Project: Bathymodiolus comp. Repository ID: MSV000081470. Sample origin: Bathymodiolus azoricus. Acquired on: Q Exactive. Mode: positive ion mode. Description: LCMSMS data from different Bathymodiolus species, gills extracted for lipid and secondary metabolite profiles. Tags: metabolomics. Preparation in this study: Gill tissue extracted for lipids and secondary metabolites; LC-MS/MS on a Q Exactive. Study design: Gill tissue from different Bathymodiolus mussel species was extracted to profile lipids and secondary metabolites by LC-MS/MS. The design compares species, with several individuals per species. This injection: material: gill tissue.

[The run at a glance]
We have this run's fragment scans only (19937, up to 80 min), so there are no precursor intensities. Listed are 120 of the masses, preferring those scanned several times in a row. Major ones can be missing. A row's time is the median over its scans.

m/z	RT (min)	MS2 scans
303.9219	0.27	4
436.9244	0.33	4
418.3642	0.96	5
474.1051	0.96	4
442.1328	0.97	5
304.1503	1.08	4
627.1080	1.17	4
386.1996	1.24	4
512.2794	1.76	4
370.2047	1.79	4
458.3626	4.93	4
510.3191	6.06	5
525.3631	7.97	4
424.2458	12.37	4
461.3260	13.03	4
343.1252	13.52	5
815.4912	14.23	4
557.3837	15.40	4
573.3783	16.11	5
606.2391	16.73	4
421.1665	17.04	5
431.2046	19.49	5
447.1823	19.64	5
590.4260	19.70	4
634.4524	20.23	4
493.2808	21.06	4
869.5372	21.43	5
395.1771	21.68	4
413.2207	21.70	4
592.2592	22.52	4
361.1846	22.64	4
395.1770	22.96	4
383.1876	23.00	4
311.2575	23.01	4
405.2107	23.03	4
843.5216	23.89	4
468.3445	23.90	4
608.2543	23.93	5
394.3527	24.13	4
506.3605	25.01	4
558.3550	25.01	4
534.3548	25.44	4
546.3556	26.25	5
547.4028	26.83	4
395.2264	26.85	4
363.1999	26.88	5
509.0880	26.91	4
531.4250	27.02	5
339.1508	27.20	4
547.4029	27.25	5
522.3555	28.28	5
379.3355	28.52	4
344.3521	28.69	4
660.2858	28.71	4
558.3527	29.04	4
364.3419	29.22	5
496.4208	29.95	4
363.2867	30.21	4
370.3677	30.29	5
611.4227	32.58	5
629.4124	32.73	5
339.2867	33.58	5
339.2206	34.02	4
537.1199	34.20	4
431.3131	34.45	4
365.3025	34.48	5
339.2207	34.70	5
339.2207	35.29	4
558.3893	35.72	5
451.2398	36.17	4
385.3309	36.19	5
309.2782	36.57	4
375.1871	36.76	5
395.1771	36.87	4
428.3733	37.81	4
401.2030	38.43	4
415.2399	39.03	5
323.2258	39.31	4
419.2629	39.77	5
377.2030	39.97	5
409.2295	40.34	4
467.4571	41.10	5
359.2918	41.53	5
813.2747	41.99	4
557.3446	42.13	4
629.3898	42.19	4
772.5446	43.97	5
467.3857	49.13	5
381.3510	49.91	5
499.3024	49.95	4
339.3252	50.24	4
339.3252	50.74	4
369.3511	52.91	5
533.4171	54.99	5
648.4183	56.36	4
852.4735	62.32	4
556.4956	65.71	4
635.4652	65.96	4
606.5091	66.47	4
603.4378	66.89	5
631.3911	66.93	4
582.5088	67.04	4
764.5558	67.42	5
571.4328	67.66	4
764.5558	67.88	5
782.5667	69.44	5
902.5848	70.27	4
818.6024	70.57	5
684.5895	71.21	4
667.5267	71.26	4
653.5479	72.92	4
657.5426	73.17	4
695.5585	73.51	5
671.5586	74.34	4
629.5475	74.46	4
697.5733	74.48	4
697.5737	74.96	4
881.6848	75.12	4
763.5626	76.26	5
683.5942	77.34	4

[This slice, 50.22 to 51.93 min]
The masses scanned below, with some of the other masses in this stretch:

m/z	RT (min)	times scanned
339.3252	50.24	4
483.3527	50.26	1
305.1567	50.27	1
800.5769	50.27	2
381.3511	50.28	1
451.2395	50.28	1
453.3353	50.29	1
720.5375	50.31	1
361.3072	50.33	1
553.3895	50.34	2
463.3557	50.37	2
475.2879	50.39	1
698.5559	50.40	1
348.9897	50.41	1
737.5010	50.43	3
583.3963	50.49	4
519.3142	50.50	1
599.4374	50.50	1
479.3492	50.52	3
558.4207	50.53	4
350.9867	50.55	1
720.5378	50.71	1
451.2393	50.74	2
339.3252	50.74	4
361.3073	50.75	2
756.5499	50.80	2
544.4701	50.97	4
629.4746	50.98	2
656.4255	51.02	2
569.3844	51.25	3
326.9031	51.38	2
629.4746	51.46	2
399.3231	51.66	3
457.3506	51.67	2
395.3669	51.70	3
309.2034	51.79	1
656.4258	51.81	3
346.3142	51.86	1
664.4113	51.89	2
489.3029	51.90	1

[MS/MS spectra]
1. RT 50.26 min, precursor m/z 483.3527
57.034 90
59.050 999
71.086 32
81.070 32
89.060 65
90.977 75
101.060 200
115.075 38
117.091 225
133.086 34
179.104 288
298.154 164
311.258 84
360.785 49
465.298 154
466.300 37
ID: Likely PPG (8), CC(O)COC(C)COC(C)COC(C)COC(C)COC(C)COC(C)COC(C)CO or a close isomer (C24H50O9, [M+H]+). (p = 0.89).
Peak formulas, by exact mass:
- 117.091 C6H13O2+
- 101.060 C5H9O2+
- 89.060 C4H9O2+
- 59.050 C3H7O+
- 57.034 C3H5O+
Chance of each structure for C24H50O9 [M+H]+:
- 41% PPG (8), CC(O)COC(C)COC(C)COC(C)COC(C)COC(C)COC(C)COC(C)CO
- 59% not listed

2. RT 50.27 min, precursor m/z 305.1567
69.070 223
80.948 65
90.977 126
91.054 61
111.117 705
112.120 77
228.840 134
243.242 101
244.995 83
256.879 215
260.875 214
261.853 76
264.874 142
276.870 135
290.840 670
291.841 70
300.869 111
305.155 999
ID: Low-mass fragments fit 111.117 C8H15+, 91.054 C7H7+, 69.070 C5H9+. No confident formula. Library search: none.

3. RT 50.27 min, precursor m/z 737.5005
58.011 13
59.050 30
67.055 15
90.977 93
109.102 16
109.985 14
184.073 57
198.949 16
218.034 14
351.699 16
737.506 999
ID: Low-mass fragments fit 109.102 C8H13+, 67.055 C5H7+, 59.050 C3H7O+. No confident formula. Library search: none.

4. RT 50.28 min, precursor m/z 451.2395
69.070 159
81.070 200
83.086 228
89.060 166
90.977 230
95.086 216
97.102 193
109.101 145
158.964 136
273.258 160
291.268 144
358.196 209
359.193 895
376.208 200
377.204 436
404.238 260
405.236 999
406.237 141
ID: Mass differences fit CH2O2 to 405.236, C2H5NO2 to 376.208. Low-mass fragments fit 109.101 C8H13+, 97.102 C7H13+, 95.086 C7H11+, 89.060 C4H9O2+, 83.086 C6H11+, 81.070 C6H9+, 69.070 C5H9+. Candidate ion formulas, none certain: C18H35N4O9+, score 0.17. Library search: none.

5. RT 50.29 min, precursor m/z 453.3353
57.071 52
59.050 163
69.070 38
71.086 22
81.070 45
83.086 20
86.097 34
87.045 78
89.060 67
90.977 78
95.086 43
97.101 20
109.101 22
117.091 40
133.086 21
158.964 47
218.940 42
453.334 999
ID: Low-mass fragments fit 133.086 C6H13O3+, 117.091 C6H13O2+, 109.101 C8H13+, 97.101 C7H13+, 95.086 C7H11+, 89.060 C4H9O2+, 87.045 C4H7O2+, 86.097 C5H12N+, 83.086 C6H11+, 81.070 C6H9+, 71.086 C5H11+, 69.070 C5H9+, 59.050 C3H7O+, 57.071 C4H9+. No confident formula. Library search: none.

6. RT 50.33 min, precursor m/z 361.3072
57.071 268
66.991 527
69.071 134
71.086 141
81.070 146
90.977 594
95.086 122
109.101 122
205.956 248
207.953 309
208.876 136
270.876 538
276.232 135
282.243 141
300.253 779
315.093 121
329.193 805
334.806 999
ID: Ion formula C22H42NaO2+; adduct and structure open. This ion alone may not settle the call. Much of the strong signal is not assigned to this ion.

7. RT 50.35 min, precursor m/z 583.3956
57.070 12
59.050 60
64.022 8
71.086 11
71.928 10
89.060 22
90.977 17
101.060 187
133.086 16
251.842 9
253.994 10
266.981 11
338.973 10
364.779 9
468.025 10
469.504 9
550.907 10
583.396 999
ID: Low-mass fragments fit 133.086 C6H13O3+, 101.060 C5H9O2+, 89.060 C4H9O2+, 71.086 C5H11+, 59.050 C3H7O+, 57.070 C4H9+. Candidate ion formulas, none certain: C31H55N2O8+, score 0.25. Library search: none.

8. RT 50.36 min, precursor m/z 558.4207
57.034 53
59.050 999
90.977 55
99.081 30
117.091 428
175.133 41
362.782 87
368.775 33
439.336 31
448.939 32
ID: [M+NH4]+ of C27H56O10; best candidate, uncertain: PPG (9), CC(O)COC(C)COC(C)COC(C)COC(C)COC(C)COC(C)COC(C)COC(C)CO. (p = 0.57). Likely class: Organooxygen compounds.
Peak formulas, by exact mass:
- 175.133 C9H19O3+
- 117.091 C6H13O2+
- 59.050 C3H7O+
- 57.034 C3H5O+
Chance of each structure for C27H56O10 [M+NH4]+:
- 57% PPG (9), CC(O)COC(C)COC(C)COC(C)COC(C)COC(C)COC(C)COC(C)COC(C)CO
- 43% not listed

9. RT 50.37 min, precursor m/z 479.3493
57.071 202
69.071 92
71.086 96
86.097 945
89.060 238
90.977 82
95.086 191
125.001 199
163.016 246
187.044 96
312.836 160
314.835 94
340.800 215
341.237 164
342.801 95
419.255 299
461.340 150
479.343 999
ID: Mass differences fit H2O to 461.340. Low-mass fragments fit 95.086 C7H11+, 89.060 C4H9O2+, 86.097 C5H12N+, 71.086 C5H11+, 69.071 C5H9+. No confident formula. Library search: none.

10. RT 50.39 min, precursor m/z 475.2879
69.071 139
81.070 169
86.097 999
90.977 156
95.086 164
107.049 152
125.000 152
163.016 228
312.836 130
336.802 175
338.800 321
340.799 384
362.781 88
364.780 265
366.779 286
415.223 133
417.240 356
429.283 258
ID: Low-mass fragments fit 107.049 C7H7O+, 95.086 C7H11+, 86.097 C5H12N+, 81.070 C6H9+, 69.071 C5H9+. No confident formula. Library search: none.

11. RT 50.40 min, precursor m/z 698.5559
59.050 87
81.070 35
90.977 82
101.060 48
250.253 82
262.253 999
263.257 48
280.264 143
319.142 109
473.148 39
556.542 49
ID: Tentatively the lipid HexCer 34:2;O2 (C40H75NO8, [M+H]+). (p = 0.55).
Peak formulas, by exact mass:
- 280.264 C18H34NO+
- 262.253 C18H32N+
- 250.253 C17H32N+
- 101.060 C5H9O2+
- 59.050 C3H7O+

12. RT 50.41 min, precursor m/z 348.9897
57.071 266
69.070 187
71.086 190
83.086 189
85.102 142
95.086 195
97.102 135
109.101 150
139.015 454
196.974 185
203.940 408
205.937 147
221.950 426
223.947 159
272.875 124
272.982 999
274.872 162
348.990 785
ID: Ion formula C9H18Cl3NaO4P+; adduct and structure open.

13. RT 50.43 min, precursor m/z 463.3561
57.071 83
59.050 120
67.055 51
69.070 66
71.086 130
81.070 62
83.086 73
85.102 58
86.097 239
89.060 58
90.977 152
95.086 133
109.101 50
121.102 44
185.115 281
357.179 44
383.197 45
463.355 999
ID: Low-mass fragments fit 121.102 C9H13+, 109.101 C8H13+, 95.086 C7H11+, 89.060 C4H9O2+, 86.097 C5H12N+, 85.102 C6H13+, 83.086 C6H11+, 81.070 C6H9+, 71.086 C5H11+, 69.070 C5H9+, 67.055 C5H7+, 59.050 C3H7O+, 57.071 C4H9+. No confident formula. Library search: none.

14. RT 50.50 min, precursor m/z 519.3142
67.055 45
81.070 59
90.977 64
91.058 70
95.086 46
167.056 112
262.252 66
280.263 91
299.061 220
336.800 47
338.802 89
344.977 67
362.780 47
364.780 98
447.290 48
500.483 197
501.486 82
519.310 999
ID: Likely siloxane background ion. This scan alone may not settle the call. (p = 0.93)

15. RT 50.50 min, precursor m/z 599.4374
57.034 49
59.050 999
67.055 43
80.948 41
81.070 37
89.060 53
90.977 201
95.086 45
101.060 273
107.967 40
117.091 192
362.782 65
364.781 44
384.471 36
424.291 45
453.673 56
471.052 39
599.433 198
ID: [M+H]+ of C30H62O11; a weak lead is CC(O)COC(C)COC(C)COC(C)COC(C)COCC(C)OCC(C)OCC(C)OCC(C)OCC(C)O or something close to it. (p = 0.52). Likely class: Organooxygen compounds.
Peak formulas, by exact mass:
- 599.433 C30H63O11+ (precursor)
- 117.091 C6H13O2+
- 101.060 C5H9O2+
- 95.086 C7H11+
- 89.060 C4H9O2+
- 67.055 C5H7+
- 59.050 C3H7O+
- 57.034 C3H5O+

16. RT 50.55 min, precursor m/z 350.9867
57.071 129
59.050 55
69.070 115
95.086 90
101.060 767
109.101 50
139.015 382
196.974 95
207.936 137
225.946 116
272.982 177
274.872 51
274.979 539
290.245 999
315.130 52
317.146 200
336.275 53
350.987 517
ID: Best ion formula, uncertain: C9H18Cl3NaO4P+. What was isolated is the M+2 isotope of that ion.

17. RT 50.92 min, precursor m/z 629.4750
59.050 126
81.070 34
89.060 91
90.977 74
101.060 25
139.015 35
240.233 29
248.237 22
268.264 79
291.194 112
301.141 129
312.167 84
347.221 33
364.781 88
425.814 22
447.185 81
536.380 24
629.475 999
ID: Best ion formula, uncertain: C37H66NaO6+.

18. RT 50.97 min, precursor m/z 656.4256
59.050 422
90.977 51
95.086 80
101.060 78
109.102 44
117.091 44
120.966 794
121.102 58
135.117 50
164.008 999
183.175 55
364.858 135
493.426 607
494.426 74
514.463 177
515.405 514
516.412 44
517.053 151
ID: Ion C33H64NNaO8P+, likely [M+Na]+ of C33H64NO8P; structure open. (p = 0.97). Likely class: Glycerophospholipids.
Peak formulas, by exact mass:
- 514.463 C32H61NNaO2+
- 493.426 C31H57O4+
- 183.175 C12H23O+
- 164.008 C2H8NNaO4P+
- 135.117 C10H15+
- 121.102 C9H13+
- 117.091 C6H13O2+
- 109.102 C8H13+
- 101.060 C5H9O2+
- 95.086 C7H11+
- 59.050 C3H7O+

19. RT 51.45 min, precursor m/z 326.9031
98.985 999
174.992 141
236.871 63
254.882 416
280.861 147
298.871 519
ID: Likely inorganic or metal-containing ion. (p = 0.80)

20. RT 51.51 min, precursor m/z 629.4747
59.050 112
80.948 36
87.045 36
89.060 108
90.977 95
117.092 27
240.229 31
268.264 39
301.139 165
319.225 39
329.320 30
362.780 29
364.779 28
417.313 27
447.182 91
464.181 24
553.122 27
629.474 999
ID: Low-mass fragments fit 117.092 C6H13O2+, 89.060 C4H9O2+, 87.045 C4H7O2+, 59.050 C3H7O+. No confident formula. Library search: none.

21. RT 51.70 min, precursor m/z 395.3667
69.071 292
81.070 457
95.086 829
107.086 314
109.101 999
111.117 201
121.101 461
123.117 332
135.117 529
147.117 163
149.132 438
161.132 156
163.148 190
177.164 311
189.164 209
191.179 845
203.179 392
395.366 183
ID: Ion formula C29H47+; adduct and structure open. (p = 0.99). Likely class: Steroids and steroid derivatives.
Peak formulas, by exact mass:
- 395.366 C29H47+ (precursor)
- 203.179 C15H23+
- 191.179 C14H23+
- 189.164 C14H21+
- 177.164 C13H21+
- 163.148 C12H19+
- 161.132 C12H17+
- 149.132 C11H17+
- 147.117 C11H15+
- 135.117 C10H15+
- 123.117 C9H15+
- 121.101 C9H13+
- 111.117 C8H15+
- 109.101 C8H13+
- 107.086 C8H11+
- 95.086 C7H11+
- 81.070 C6H9+
- 69.071 C5H9+

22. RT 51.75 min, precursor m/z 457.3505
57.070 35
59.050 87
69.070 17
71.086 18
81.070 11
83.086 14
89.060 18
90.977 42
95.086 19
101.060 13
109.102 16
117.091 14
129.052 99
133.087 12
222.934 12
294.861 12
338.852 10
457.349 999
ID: Low-mass fragments fit 133.087 C6H13O3+, 117.091 C6H13O2+, 109.102 C8H13+, 101.060 C5H9O2+, 95.086 C7H11+, 89.060 C4H9O2+, 83.086 C6H11+, 81.070 C6H9+, 71.086 C5H11+, 69.070 C5H9+, 57.070 C4H9+. No confident formula. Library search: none.

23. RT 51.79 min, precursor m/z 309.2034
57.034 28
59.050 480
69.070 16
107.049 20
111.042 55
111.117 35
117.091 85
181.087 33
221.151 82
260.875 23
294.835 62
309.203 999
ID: [M+Na]+ of C16H30O4; a weak lead is 2,2,4-Trimethyl-1,3-pentadienol diisobutyrate, CC(C)C(=O)OCC(C)(C)C(OC(=O)C(C)C)C(C)C or something close to it. (p = 0.61).
Peak formulas, by exact mass:
- 309.203 C16H30NaO4+ (precursor)
- 221.151 C12H22NaO2+
- 117.091 C6H13O2+
- 111.117 C8H15+
- 111.042 C4H8NaO2+
- 107.049 C7H7O+
- 59.050 C3H7O+
- 57.034 C3H5O+
Chance of each structure for C16H30O4 [M+Na]+:
- 30% 2,2,4-Trimethyl-1,3-pentadienol diisobutyrate, CC(C)C(=O)OCC(C)(C)C(OC(=O)C(C)C)C(C)C
- 70% not listed

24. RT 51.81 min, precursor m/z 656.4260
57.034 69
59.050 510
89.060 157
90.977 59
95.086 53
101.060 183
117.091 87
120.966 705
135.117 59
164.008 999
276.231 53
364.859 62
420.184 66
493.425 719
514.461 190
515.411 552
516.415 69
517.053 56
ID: Ion C33H64NNaO8P+, likely [M+Na]+ of C33H64NO8P; structure open. (p = 0.97). Likely class: Glycerophospholipids.
Peak formulas, by exact mass:
- 514.461 C32H61NNaO2+
- 276.231 C16H31NNaO+
- 164.008 C2H8NNaO4P+
- 135.117 C10H15+
- 117.091 C6H13O2+
- 101.060 C5H9O2+
- 95.086 C7H11+
- 59.050 C3H7O+
- 57.034 C3H5O+

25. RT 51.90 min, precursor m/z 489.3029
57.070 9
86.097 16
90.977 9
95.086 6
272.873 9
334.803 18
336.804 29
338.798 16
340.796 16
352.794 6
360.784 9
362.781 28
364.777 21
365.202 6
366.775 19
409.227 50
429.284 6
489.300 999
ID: Mass differences fit C2H4O2 to 429.284. Low-mass fragments fit 95.086 C7H11+, 86.097 C5H12N+, 57.070 C4H9+. No confident formula. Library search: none.

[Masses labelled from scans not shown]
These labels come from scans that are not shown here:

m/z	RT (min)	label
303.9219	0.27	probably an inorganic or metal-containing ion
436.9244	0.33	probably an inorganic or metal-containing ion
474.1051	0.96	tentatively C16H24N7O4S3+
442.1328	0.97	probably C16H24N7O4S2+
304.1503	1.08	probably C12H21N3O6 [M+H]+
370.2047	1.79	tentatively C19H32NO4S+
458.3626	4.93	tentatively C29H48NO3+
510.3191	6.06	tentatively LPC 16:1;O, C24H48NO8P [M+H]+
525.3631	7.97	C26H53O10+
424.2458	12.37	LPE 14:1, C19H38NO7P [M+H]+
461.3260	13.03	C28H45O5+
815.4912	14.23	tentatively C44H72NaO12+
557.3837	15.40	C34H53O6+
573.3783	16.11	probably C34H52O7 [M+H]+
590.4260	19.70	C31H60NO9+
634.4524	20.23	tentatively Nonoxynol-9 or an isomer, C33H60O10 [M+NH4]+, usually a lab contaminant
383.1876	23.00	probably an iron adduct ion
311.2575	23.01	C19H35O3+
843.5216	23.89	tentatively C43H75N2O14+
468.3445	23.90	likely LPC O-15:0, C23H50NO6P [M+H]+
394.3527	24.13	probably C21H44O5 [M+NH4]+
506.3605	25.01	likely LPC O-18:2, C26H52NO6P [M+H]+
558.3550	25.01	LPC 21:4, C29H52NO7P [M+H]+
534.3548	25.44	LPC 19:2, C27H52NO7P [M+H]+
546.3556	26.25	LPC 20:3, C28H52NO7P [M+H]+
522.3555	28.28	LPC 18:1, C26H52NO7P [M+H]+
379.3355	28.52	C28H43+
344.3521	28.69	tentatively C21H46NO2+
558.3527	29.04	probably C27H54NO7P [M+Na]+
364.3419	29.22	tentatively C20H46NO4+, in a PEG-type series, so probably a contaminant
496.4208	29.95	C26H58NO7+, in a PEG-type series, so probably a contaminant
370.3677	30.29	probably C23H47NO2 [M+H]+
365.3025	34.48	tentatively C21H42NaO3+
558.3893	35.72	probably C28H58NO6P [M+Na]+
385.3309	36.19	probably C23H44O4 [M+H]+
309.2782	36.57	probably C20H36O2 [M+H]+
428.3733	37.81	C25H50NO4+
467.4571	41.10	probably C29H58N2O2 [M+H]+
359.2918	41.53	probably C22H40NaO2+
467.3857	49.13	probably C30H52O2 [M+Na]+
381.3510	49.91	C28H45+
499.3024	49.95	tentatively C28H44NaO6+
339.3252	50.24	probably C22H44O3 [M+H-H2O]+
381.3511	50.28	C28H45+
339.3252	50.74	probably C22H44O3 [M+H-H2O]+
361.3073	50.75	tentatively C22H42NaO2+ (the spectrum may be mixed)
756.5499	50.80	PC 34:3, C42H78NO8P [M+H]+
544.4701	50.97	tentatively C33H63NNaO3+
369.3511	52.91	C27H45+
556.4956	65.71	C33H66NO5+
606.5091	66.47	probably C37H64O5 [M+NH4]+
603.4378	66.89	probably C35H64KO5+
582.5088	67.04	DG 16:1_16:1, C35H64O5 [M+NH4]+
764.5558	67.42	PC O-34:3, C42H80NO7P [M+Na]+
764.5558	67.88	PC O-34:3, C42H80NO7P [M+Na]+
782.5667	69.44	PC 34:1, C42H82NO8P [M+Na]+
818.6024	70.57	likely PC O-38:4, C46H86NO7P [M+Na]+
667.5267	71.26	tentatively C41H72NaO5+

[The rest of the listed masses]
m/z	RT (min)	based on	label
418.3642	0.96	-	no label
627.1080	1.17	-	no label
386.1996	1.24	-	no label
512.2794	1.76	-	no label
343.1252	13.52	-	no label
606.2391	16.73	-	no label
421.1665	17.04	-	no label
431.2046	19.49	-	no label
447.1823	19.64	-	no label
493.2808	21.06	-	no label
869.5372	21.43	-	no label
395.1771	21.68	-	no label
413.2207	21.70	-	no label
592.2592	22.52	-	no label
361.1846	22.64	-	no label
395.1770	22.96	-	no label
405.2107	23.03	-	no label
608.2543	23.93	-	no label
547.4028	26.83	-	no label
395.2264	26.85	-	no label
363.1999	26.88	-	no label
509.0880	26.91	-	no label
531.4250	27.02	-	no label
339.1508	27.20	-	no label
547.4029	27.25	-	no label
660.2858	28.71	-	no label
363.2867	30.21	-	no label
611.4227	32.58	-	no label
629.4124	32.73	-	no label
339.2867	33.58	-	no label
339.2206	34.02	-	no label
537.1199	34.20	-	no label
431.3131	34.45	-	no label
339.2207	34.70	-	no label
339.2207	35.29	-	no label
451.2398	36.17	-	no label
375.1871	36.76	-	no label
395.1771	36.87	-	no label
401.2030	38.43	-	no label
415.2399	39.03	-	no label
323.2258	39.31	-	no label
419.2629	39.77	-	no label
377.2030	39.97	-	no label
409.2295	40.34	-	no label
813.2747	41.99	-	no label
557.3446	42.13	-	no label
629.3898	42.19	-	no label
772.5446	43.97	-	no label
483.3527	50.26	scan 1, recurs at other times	likely PPG (8) or an isomer, C24H50O9 [M+H]+, usually a lab contaminant (perhaps background, or a peak's tail)
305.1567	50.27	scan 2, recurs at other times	no label (perhaps background, or a peak's tail)
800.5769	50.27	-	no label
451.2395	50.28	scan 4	no label
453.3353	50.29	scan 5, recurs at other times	no label (perhaps background, or a peak's tail)
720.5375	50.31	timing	probably [M+Na]+ of the molecule that gives 698.5559 (tentatively HexCer 34:2;O2)
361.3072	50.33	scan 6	probably C22H42NaO2+ (the spectrum may be mixed)
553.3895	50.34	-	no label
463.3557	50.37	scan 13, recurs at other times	no label (perhaps background, or a peak's tail)
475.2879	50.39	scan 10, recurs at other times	no label (perhaps background, or a peak's tail)
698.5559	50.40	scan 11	tentatively HexCer 34:2;O2, C40H75NO8 [M+H]+
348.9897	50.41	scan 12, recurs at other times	probably C9H18Cl3NaO4P+ (perhaps background, or a peak's tail)
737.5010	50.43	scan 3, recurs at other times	no label (perhaps background, or a peak's tail)
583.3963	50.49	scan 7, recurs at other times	no label (perhaps background, or a peak's tail)
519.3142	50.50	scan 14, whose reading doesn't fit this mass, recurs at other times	no label (perhaps background, or a peak's tail)
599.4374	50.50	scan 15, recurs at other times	tentatively CC(O)COC(C)COC(C)COC(C)COC(C)COCC(C)OCC(C)OCC(C)OCC(C)OCC(C)O or an isomer, C30H62O11 [M+H]+, usually a lab contaminant (perhaps background, or a peak's tail)
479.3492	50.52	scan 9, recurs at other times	no label (perhaps background, or a peak's tail)
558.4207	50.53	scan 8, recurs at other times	tentatively PPG (9), C27H56O10 [M+NH4]+, usually a lab contaminant (perhaps background, or a peak's tail)
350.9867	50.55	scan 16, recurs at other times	perhaps an isotope peak of C9H18Cl3NaO4P+ (perhaps background, or a peak's tail)
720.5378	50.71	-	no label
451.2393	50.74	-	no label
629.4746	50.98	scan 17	tentatively C37H66NaO6+
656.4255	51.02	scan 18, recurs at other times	probably C33H64NO8P [M+Na]+ (perhaps background, or a peak's tail)
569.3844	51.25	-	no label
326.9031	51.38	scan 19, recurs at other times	probably an inorganic or metal-containing ion (perhaps background, or a peak's tail)
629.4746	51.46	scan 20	no label
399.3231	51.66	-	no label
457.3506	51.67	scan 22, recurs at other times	no label (perhaps background, or a peak's tail)
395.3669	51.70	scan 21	C29H47+
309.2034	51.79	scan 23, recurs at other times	tentatively 2,2,4-Trimethyl-1,3-pentadienol diisobutyrate or an isomer, C16H30O4 [M+Na]+, usually a lab contaminant (perhaps background, or a peak's tail)
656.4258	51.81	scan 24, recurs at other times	probably C33H64NO8P [M+Na]+ (perhaps background, or a peak's tail)
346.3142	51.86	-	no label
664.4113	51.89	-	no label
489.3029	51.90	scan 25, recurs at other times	no label (perhaps background, or a peak's tail)
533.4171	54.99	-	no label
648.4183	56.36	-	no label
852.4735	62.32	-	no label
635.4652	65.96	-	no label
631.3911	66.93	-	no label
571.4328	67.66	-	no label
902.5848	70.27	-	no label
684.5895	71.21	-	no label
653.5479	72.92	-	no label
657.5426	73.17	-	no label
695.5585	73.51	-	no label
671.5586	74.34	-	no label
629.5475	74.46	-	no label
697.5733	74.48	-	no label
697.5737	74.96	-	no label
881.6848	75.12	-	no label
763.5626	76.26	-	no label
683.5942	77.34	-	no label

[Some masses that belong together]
- At 50.40 min, 2 masses probably come from one molecule, tentatively HexCer 34:2;O2 (C40H75NO8): 698.5559 [M+H]+ and 720.5375 [M+Na]+.